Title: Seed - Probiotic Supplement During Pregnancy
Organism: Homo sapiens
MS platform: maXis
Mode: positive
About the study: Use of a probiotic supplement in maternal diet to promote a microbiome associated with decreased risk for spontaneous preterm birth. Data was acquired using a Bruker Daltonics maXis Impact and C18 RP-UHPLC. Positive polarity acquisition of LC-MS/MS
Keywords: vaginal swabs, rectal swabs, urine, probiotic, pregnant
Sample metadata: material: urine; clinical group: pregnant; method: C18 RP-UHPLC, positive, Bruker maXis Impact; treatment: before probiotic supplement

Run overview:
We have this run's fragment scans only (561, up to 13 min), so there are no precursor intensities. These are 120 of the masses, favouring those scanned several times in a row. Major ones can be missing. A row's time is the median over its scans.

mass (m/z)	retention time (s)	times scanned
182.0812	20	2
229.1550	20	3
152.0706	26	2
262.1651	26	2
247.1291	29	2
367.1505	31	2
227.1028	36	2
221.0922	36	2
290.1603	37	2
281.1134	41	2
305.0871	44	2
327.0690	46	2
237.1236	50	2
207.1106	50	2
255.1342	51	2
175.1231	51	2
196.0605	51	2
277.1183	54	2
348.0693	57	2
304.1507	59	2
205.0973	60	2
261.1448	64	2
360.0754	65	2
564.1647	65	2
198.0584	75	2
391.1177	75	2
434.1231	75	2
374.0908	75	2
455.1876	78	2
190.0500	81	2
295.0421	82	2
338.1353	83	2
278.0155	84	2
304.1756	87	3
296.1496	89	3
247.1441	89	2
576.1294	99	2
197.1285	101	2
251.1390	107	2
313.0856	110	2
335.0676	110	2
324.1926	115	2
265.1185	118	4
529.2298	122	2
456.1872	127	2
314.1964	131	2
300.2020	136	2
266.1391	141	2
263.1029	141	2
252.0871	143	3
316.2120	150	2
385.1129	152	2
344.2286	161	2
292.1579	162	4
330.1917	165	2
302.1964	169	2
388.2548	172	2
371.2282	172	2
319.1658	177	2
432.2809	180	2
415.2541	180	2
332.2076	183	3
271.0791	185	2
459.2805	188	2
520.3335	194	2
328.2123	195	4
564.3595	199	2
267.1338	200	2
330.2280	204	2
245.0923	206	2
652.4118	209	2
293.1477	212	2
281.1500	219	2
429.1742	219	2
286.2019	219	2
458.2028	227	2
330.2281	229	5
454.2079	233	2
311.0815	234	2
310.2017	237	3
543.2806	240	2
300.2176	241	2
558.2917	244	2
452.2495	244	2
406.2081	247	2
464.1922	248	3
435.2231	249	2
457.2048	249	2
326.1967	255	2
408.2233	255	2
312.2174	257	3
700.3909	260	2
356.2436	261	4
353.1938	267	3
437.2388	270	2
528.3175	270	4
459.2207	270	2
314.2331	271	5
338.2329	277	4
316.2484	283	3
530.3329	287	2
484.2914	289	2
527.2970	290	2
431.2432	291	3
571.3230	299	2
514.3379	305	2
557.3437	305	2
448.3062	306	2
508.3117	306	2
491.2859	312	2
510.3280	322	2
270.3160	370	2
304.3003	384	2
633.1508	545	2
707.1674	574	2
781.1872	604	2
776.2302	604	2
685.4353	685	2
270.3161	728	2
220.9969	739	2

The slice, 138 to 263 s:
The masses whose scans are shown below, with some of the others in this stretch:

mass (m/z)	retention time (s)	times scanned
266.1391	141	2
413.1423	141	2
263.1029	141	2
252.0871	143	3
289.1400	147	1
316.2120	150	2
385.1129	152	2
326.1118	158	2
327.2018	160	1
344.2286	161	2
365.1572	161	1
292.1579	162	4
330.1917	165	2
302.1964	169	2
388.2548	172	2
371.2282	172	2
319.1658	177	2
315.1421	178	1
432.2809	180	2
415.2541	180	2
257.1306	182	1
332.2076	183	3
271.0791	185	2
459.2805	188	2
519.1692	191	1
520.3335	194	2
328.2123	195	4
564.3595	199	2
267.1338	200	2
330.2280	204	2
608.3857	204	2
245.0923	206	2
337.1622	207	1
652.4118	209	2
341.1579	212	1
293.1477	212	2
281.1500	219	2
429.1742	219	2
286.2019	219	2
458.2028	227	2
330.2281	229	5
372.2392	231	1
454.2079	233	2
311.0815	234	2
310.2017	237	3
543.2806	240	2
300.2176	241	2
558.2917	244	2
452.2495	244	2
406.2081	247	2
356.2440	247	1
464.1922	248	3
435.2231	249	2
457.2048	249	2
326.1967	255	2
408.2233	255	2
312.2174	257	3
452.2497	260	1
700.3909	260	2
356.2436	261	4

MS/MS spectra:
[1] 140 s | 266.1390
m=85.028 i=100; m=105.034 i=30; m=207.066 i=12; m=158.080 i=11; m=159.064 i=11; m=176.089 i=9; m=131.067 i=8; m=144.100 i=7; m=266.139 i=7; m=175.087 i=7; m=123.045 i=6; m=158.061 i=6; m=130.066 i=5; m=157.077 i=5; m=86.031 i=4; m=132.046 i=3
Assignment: Losses from the precursor: C3H9N to 207.066. The ion is C14H20NO4+. This scan alone may not settle the call. Confidence 0.97.

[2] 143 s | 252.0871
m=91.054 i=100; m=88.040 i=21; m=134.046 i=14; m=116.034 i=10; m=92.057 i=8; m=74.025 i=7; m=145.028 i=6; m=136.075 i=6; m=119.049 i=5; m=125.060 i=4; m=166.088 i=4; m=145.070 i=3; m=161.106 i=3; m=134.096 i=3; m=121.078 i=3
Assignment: Fragments: 145.028 C9H5O2+, 136.075 C8H10NO+, 116.034 C4H6NO3+, 91.054 C7H7+, 88.040 C3H6NO2+, 74.025 C2H4NO2+. [M+H]+ of C12H13NO5, probably Phenylacetylaspartic acid, O=C(O)CC(NC(=O)Cc1ccccc1)C(=O)O. Confidence 0.77. Class: Carboxylic acids and derivatives.
Possible structures for C12H13NO5 [M+H]+ (probability):
  Phenylacetylaspartic acid, O=C(O)CC(NC(=O)Cc1ccccc1)C(=O)O 0.77
  something else 0.23

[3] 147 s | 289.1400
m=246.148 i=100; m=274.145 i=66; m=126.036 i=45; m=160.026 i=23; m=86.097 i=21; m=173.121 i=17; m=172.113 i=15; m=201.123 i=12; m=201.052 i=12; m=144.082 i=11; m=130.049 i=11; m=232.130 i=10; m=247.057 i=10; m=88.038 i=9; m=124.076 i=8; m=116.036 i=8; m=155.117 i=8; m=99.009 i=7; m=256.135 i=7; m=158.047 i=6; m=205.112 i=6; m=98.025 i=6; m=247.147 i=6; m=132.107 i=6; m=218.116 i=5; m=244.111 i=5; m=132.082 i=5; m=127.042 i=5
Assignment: The ion is C12H21N2O6+. This scan alone may not settle the call. Some main peaks are unassigned, so the spectrum may be mixed.

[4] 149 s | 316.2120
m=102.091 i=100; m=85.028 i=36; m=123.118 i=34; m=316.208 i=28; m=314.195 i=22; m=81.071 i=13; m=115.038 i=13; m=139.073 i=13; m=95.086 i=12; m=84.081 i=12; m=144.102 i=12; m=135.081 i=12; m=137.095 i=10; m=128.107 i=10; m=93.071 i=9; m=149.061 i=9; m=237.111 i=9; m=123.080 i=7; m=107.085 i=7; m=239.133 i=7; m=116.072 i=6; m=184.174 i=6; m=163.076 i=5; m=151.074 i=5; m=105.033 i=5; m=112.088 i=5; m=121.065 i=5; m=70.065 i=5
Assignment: Fragment formulas: 102.091 C5H12NO+, 85.028 C4H5O2+. Tentative composition C16H30NO5+. Confidence 0.82.

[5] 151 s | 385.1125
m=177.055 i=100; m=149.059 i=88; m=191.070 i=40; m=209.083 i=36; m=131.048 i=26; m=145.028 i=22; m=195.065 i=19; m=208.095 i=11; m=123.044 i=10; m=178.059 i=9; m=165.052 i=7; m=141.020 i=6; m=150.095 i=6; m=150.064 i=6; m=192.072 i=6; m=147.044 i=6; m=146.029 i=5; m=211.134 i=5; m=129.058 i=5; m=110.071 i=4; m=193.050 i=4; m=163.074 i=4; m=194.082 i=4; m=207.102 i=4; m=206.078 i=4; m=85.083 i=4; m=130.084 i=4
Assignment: Assigned product ions: 191.070 C11H11O3+, 177.055 C10H9O3+, 149.059 C9H9O2+, 131.048 C9H7O+. Tentative composition C17H21O10+. Confidence 0.76.

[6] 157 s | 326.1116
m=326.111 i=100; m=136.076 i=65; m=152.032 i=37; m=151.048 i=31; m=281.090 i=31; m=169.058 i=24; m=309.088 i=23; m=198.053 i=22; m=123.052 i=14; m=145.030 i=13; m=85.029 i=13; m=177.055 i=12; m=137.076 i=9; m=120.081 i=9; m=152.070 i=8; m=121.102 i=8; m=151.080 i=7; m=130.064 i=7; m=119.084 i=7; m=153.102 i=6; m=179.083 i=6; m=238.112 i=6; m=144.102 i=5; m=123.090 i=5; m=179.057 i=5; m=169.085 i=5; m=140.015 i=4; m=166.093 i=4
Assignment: Losses from the precursor: CH3NO to 281.090. Assigned product ions: 281.090 C14H14N2NaO3+, 152.032 C5H7NNaO3+, 151.048 C5H8N2NaO2+, 136.076 C8H10NO+. [M+Na]+ of C15H17N3O4, probably indol-3-ylacetylglutamine, NC(=O)CCC(NC(=O)Cc1c[nH]c2ccccc12)C(=O)O. Confidence 0.71. Class: Carboxylic acids and derivatives.
Possible structures for C15H17N3O4 [M+Na]+ (probability):
  indol-3-ylacetylglutamine, NC(=O)CCC(NC(=O)Cc1c[nH]c2ccccc12)C(=O)O 0.71
  NC(=O)CCC(NC(=O)Cc1cc2ccccc2[nH]1)C(=O)O 0.04
  something else 0.25

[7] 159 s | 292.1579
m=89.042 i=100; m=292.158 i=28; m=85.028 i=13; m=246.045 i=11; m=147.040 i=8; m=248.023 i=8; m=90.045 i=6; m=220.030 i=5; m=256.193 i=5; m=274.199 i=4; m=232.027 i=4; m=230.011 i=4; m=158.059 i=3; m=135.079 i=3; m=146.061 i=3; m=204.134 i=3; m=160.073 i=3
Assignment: Tentative composition C13H26NO4S+. This scan alone may not settle the call. Confidence 0.77.

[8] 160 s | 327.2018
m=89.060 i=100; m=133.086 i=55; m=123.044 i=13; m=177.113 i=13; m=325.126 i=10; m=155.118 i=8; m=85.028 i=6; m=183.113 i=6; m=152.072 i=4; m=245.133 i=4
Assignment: Assigned ions: 133.086 C6H13O3+, 89.060 C4H9O2+. heptaethylene glycol, OCCOCCOCCOCCOCCOCCOCCO; C14H30O8, [M+H]+. No standard was run. Confidence 0.93. Class: Organooxygen compounds.
Possible structures for C14H30O8 [M+H]+ (probability):
  heptaethylene glycol, OCCOCCOCCOCCOCCOCCOCCO 0.93
  something else 0.07

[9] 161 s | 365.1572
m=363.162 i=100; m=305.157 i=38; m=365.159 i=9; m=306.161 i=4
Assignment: Elutes with scan 8, and together they fit one molecule, C14H30O8, as [M+H]+ there and [M+K]+ here. That would make the ion C14H30KO8+.

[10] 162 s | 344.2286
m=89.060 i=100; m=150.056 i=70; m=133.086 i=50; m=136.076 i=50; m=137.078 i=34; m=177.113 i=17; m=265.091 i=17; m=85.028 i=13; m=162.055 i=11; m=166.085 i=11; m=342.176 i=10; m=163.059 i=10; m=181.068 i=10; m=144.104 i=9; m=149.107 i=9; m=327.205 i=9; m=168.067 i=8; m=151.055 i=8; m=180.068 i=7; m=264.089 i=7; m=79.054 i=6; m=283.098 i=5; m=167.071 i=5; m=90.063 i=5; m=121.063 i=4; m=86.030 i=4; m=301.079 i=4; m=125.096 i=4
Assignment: Appears at about the same time as scan 8, and the two masses fit one molecule, C14H30O8, as [M+H]+ there and [M+NH4]+ here. The ion is then C14H34NO8+.

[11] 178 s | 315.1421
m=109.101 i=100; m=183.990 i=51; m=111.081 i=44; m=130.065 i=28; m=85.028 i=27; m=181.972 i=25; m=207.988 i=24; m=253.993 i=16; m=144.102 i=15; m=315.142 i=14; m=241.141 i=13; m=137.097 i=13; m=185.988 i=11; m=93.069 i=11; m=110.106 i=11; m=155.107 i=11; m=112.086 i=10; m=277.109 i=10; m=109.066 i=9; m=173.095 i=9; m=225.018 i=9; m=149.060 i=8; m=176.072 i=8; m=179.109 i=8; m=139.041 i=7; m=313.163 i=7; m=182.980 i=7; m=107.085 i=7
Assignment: Losses from the precursor: C2H2O3 to 241.141. Low-mass fragments fit 144.102 C7H14NO2+, 130.065 C9H8N+, 111.081 C7H11O+, 109.101 C8H13+, 85.028 C4H5O2+. Commonly read as 130.065 (indole methylene), though other structures fit.

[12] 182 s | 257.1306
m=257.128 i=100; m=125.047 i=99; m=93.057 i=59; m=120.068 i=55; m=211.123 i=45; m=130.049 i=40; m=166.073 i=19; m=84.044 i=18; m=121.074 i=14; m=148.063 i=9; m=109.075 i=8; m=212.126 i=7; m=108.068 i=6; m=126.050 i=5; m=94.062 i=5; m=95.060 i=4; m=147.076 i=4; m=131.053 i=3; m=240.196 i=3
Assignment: Low-mass fragments fit 109.075 C6H9N2+, 84.044 C4H6NO+. Commonly read as 84.044 (glutamate or glutamine fragment), though other structures fit.

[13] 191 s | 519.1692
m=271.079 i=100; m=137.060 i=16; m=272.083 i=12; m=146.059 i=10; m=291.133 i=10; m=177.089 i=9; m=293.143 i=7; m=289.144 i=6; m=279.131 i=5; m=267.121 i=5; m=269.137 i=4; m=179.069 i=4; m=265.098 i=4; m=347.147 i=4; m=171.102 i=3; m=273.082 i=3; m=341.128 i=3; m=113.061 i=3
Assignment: Tentative composition C20H32NaO14+. Confidence 0.55.

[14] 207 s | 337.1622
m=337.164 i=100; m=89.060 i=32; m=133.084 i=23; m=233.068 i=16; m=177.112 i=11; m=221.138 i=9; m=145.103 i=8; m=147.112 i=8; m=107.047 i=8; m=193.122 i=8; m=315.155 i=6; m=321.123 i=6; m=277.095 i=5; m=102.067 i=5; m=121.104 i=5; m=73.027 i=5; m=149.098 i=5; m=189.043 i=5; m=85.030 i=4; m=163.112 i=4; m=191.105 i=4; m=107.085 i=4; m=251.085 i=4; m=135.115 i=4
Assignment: Low-mass fragments fit 163.112 C11H15O+, 147.112 C6H15N2O2+, 107.085 C8H11+, 89.060 C4H9O2+. Commonly read as 89.060 (polyethylene glycol unit), though other structures fit. Candidate ion formulas, none certain: C14H21N6O4+ 0.09.

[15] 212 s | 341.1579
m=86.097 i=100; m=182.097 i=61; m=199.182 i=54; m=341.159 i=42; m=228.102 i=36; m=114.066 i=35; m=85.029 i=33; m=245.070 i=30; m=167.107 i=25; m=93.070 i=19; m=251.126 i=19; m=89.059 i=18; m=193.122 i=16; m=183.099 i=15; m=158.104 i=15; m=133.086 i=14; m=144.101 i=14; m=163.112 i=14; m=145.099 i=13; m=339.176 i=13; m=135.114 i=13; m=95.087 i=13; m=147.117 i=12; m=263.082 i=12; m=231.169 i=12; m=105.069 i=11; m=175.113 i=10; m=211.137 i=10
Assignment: Low-mass fragments fit 114.066 C4H8N3O+, 93.070 C7H9+, 89.059 C4H9O2+, 86.097 C5H12N+, 85.029 C4H5O2+. Commonly read as 89.059 (polyethylene glycol unit), 86.097 (leucine or isoleucine immonium), though other structures fit.

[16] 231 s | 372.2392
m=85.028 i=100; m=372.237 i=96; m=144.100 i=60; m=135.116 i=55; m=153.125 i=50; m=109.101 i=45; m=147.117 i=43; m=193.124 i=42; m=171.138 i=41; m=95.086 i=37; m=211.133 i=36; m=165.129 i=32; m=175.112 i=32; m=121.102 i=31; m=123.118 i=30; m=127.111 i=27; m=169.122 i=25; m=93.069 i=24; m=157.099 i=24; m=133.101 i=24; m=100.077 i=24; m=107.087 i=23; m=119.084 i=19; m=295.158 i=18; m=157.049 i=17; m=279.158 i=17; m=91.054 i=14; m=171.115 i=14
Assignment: Fragments: 147.117 C11H15+, 135.116 C10H15+, 109.101 C8H13+, 85.028 C4H5O2+. Tentative composition C19H34NO6+. Confidence 0.78.

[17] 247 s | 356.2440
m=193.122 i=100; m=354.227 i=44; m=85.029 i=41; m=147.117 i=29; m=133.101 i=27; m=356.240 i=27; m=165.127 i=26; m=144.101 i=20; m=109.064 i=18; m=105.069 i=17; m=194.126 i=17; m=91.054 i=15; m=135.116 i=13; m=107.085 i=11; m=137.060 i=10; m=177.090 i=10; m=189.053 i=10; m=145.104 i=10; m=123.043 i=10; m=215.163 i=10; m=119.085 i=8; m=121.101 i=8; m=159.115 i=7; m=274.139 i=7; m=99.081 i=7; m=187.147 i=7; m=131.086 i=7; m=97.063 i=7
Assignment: Fragment formulas: 193.122 C12H17O2+, 85.029 C4H5O2+. Lipid: CAR 12:2;O (C19H33NO5, [M+H]+).

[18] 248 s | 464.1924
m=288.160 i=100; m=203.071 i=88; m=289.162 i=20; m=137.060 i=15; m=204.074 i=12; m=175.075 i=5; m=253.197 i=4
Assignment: Assigned ions: 288.160 C17H22NO3+, 203.071 C12H11O3+, 175.075 C11H11O2+, 137.060 C8H9O2+. C23H30NO9+; most likely C23H29NO9 as [M+H]+. No structure assigned. Confidence 0.95. Class: Organooxygen compounds.
Possible structures for C23H29NO9 [M+H]+ (probability):
  COc1cc(C=CC=CC(=O)N2CCCCC2)ccc1OC1OC(C(=O)O)C(O)C(O)C1O (in silico) 0.20
  something else 0.80

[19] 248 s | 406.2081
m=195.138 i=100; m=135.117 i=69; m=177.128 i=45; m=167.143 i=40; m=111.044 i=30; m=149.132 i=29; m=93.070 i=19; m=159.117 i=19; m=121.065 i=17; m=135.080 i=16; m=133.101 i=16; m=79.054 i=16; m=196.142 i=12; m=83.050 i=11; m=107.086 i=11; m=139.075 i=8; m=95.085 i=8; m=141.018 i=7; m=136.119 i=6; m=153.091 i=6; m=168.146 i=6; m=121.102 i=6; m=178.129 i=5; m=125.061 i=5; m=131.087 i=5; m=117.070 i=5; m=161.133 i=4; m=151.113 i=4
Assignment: Assigned ions: 195.138 C12H19O2+, 135.117 C10H15+. C18H32NO9+; most likely C18H28O9 as [M+NH4]+. No structure assigned. Confidence 0.97.

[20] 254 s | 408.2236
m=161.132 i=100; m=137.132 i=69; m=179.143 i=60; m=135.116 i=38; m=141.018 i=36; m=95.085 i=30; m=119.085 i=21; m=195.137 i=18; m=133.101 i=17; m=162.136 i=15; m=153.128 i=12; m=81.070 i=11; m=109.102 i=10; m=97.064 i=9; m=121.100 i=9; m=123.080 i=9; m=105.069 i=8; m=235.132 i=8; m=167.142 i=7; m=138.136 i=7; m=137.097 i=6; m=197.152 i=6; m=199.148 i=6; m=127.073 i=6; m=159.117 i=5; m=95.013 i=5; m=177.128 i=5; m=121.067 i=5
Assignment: Fragments: 161.132 C12H17+, 137.132 C10H17+. C18H34NO9+; most likely C18H30O9 as [M+NH4]+. No structure assigned. Confidence 0.93.

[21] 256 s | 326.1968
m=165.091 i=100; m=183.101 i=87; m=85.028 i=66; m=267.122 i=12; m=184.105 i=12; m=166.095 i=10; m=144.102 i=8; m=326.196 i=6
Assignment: Assigned product ions: 183.101 C10H15O3+, 165.091 C10H13O2+, 85.028 C4H5O2+. [M+H]+ of CAR 10:3;O, C17H27NO5 (rule-based lipid annotation). Only the carbons, unsaturation and extra oxygens of the chain are known.

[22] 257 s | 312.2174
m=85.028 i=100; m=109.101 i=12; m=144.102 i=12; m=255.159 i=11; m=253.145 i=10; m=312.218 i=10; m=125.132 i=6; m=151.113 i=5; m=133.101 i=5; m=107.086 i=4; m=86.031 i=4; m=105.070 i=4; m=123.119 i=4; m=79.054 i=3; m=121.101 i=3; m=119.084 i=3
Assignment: Fragment formulas: 255.159 C14H23O4+, 144.102 C7H14NO2+, 109.101 C8H13+, 85.028 C4H5O2+. Level 3: CAR 10:2 | C17H29NO4 | [M+H]+.

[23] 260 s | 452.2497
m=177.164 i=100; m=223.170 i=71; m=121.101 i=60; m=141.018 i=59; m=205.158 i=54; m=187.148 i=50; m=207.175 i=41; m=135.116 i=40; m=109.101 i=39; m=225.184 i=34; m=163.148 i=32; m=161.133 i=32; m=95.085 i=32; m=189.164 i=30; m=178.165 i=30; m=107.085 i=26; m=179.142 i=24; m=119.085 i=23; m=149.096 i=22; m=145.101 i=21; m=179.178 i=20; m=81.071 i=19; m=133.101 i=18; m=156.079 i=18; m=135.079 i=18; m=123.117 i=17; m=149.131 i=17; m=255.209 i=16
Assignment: Fragment formulas: 205.158 C14H21O+, 177.164 C13H21+, 141.018 C6H5O4+, 121.101 C9H13+. C20H38NO10+; most likely C20H34O10 as [M+NH4]+. No structure assigned. Confidence 0.93.

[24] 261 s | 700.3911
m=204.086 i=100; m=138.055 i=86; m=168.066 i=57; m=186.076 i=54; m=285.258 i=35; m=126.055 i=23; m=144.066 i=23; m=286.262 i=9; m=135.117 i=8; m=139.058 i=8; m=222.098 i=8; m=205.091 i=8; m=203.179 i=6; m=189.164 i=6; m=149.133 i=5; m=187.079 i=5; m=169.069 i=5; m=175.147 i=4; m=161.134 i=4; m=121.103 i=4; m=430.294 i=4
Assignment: Assigned product ions: 204.086 C8H14NO5+, 138.055 C7H8NO2+. C35H58NO13+; most likely C35H57NO13 as [M+H]+. No structure assigned. Confidence 0.91. Class: Steroids and steroid derivatives.

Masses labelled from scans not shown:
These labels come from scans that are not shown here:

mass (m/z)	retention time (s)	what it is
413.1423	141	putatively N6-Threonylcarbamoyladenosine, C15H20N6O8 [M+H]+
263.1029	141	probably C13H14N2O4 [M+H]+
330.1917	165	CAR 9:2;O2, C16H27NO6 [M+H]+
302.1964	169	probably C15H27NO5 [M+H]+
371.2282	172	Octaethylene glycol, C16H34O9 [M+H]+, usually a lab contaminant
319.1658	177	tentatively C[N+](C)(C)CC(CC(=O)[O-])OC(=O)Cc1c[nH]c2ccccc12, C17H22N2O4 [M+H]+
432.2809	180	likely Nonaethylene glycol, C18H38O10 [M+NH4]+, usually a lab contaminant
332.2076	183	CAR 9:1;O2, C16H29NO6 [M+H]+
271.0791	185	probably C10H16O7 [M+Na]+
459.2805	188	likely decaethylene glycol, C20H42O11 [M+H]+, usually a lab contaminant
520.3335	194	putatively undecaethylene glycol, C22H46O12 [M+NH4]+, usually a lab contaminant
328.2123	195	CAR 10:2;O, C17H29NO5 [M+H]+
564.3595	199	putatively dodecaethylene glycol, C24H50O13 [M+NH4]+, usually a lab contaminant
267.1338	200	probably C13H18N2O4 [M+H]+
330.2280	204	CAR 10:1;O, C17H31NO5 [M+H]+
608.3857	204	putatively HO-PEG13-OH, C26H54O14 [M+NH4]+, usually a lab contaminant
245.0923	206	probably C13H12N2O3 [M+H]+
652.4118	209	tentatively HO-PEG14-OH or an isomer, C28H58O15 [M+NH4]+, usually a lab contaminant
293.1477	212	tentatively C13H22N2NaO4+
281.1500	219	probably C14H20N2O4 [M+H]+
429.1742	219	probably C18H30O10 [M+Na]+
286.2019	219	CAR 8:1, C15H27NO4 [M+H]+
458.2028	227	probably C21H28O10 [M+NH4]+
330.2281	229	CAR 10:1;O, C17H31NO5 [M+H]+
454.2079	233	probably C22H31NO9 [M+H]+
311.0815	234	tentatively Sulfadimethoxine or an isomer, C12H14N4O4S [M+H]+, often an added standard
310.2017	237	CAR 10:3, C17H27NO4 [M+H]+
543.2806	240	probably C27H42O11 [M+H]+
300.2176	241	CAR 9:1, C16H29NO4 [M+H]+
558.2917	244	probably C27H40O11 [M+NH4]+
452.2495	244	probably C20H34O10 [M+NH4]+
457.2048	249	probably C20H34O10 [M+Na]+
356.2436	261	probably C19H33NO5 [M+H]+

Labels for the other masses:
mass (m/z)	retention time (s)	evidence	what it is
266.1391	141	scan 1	probably C14H20NO4+
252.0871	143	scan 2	likely Phenylacetylaspartic acid, C12H13NO5 [M+H]+
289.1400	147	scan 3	probably C12H21N2O6+ (the spectrum may be mixed)
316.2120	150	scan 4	tentatively C16H30NO5+
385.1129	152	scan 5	tentatively C17H21O10+
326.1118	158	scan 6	likely indol-3-ylacetylglutamine, C15H17N3O4 [M+Na]+
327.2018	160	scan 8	heptaethylene glycol, C14H30O8 [M+H]+, usually a lab contaminant
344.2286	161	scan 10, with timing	probably [M+NH4]+ of the molecule that gives 327.2018 (heptaethylene glycol), usually a lab contaminant
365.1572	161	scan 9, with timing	probably [M+K]+ of the molecule that gives 327.2018 (heptaethylene glycol), usually a lab contaminant
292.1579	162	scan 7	tentatively C13H26NO4S+
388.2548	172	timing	probably [M+NH4]+ of the molecule that gives 371.2282 (Octaethylene glycol), usually a lab contaminant
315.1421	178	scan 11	no label
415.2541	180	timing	probably [M+H]+ of the molecule that gives 432.2809 (likely Nonaethylene glycol), usually a lab contaminant
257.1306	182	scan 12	no label
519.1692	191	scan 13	tentatively C20H32NaO14+
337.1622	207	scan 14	no label
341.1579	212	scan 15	no label
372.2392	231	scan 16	tentatively C19H34NO6+
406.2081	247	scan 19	probably C18H28O9 [M+NH4]+
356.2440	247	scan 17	CAR 12:2;O, C19H33NO5 [M+H]+
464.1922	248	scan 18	probably C23H29NO9 [M+H]+
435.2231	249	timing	probably [M+H]+ of the molecule that gives 452.2495 (C20H34O10)
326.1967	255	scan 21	CAR 10:3;O, C17H27NO5 [M+H]+
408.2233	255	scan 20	probably C18H30O9 [M+NH4]+
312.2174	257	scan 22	CAR 10:2, C17H29NO4 [M+H]+
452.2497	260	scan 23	probably C20H34O10 [M+NH4]+
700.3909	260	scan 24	probably C35H57NO13 [M+H]+

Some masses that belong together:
- At 160 s, 3 masses probably come from one molecule, heptaethylene glycol (C14H30O8), usually a lab contaminant: 327.2018 [M+H]+, 344.2286 [M+NH4]+ and 365.1572 [M+K]+.
- At 172 s, 2 masses probably come from one molecule, Octaethylene glycol (C16H34O9), usually a lab contaminant: 371.2282 [M+H]+ and 388.2548 [M+NH4]+.
- At 180 s, 2 masses probably come from one molecule, likely Nonaethylene glycol (C18H38O10), usually a lab contaminant: 432.2809 [M+NH4]+ and 415.2541 [M+H]+.
- At 244 s, 2 masses probably come from one molecule, C20H34O10: 452.2495 [M+NH4]+ and 435.2231 [M+H]+.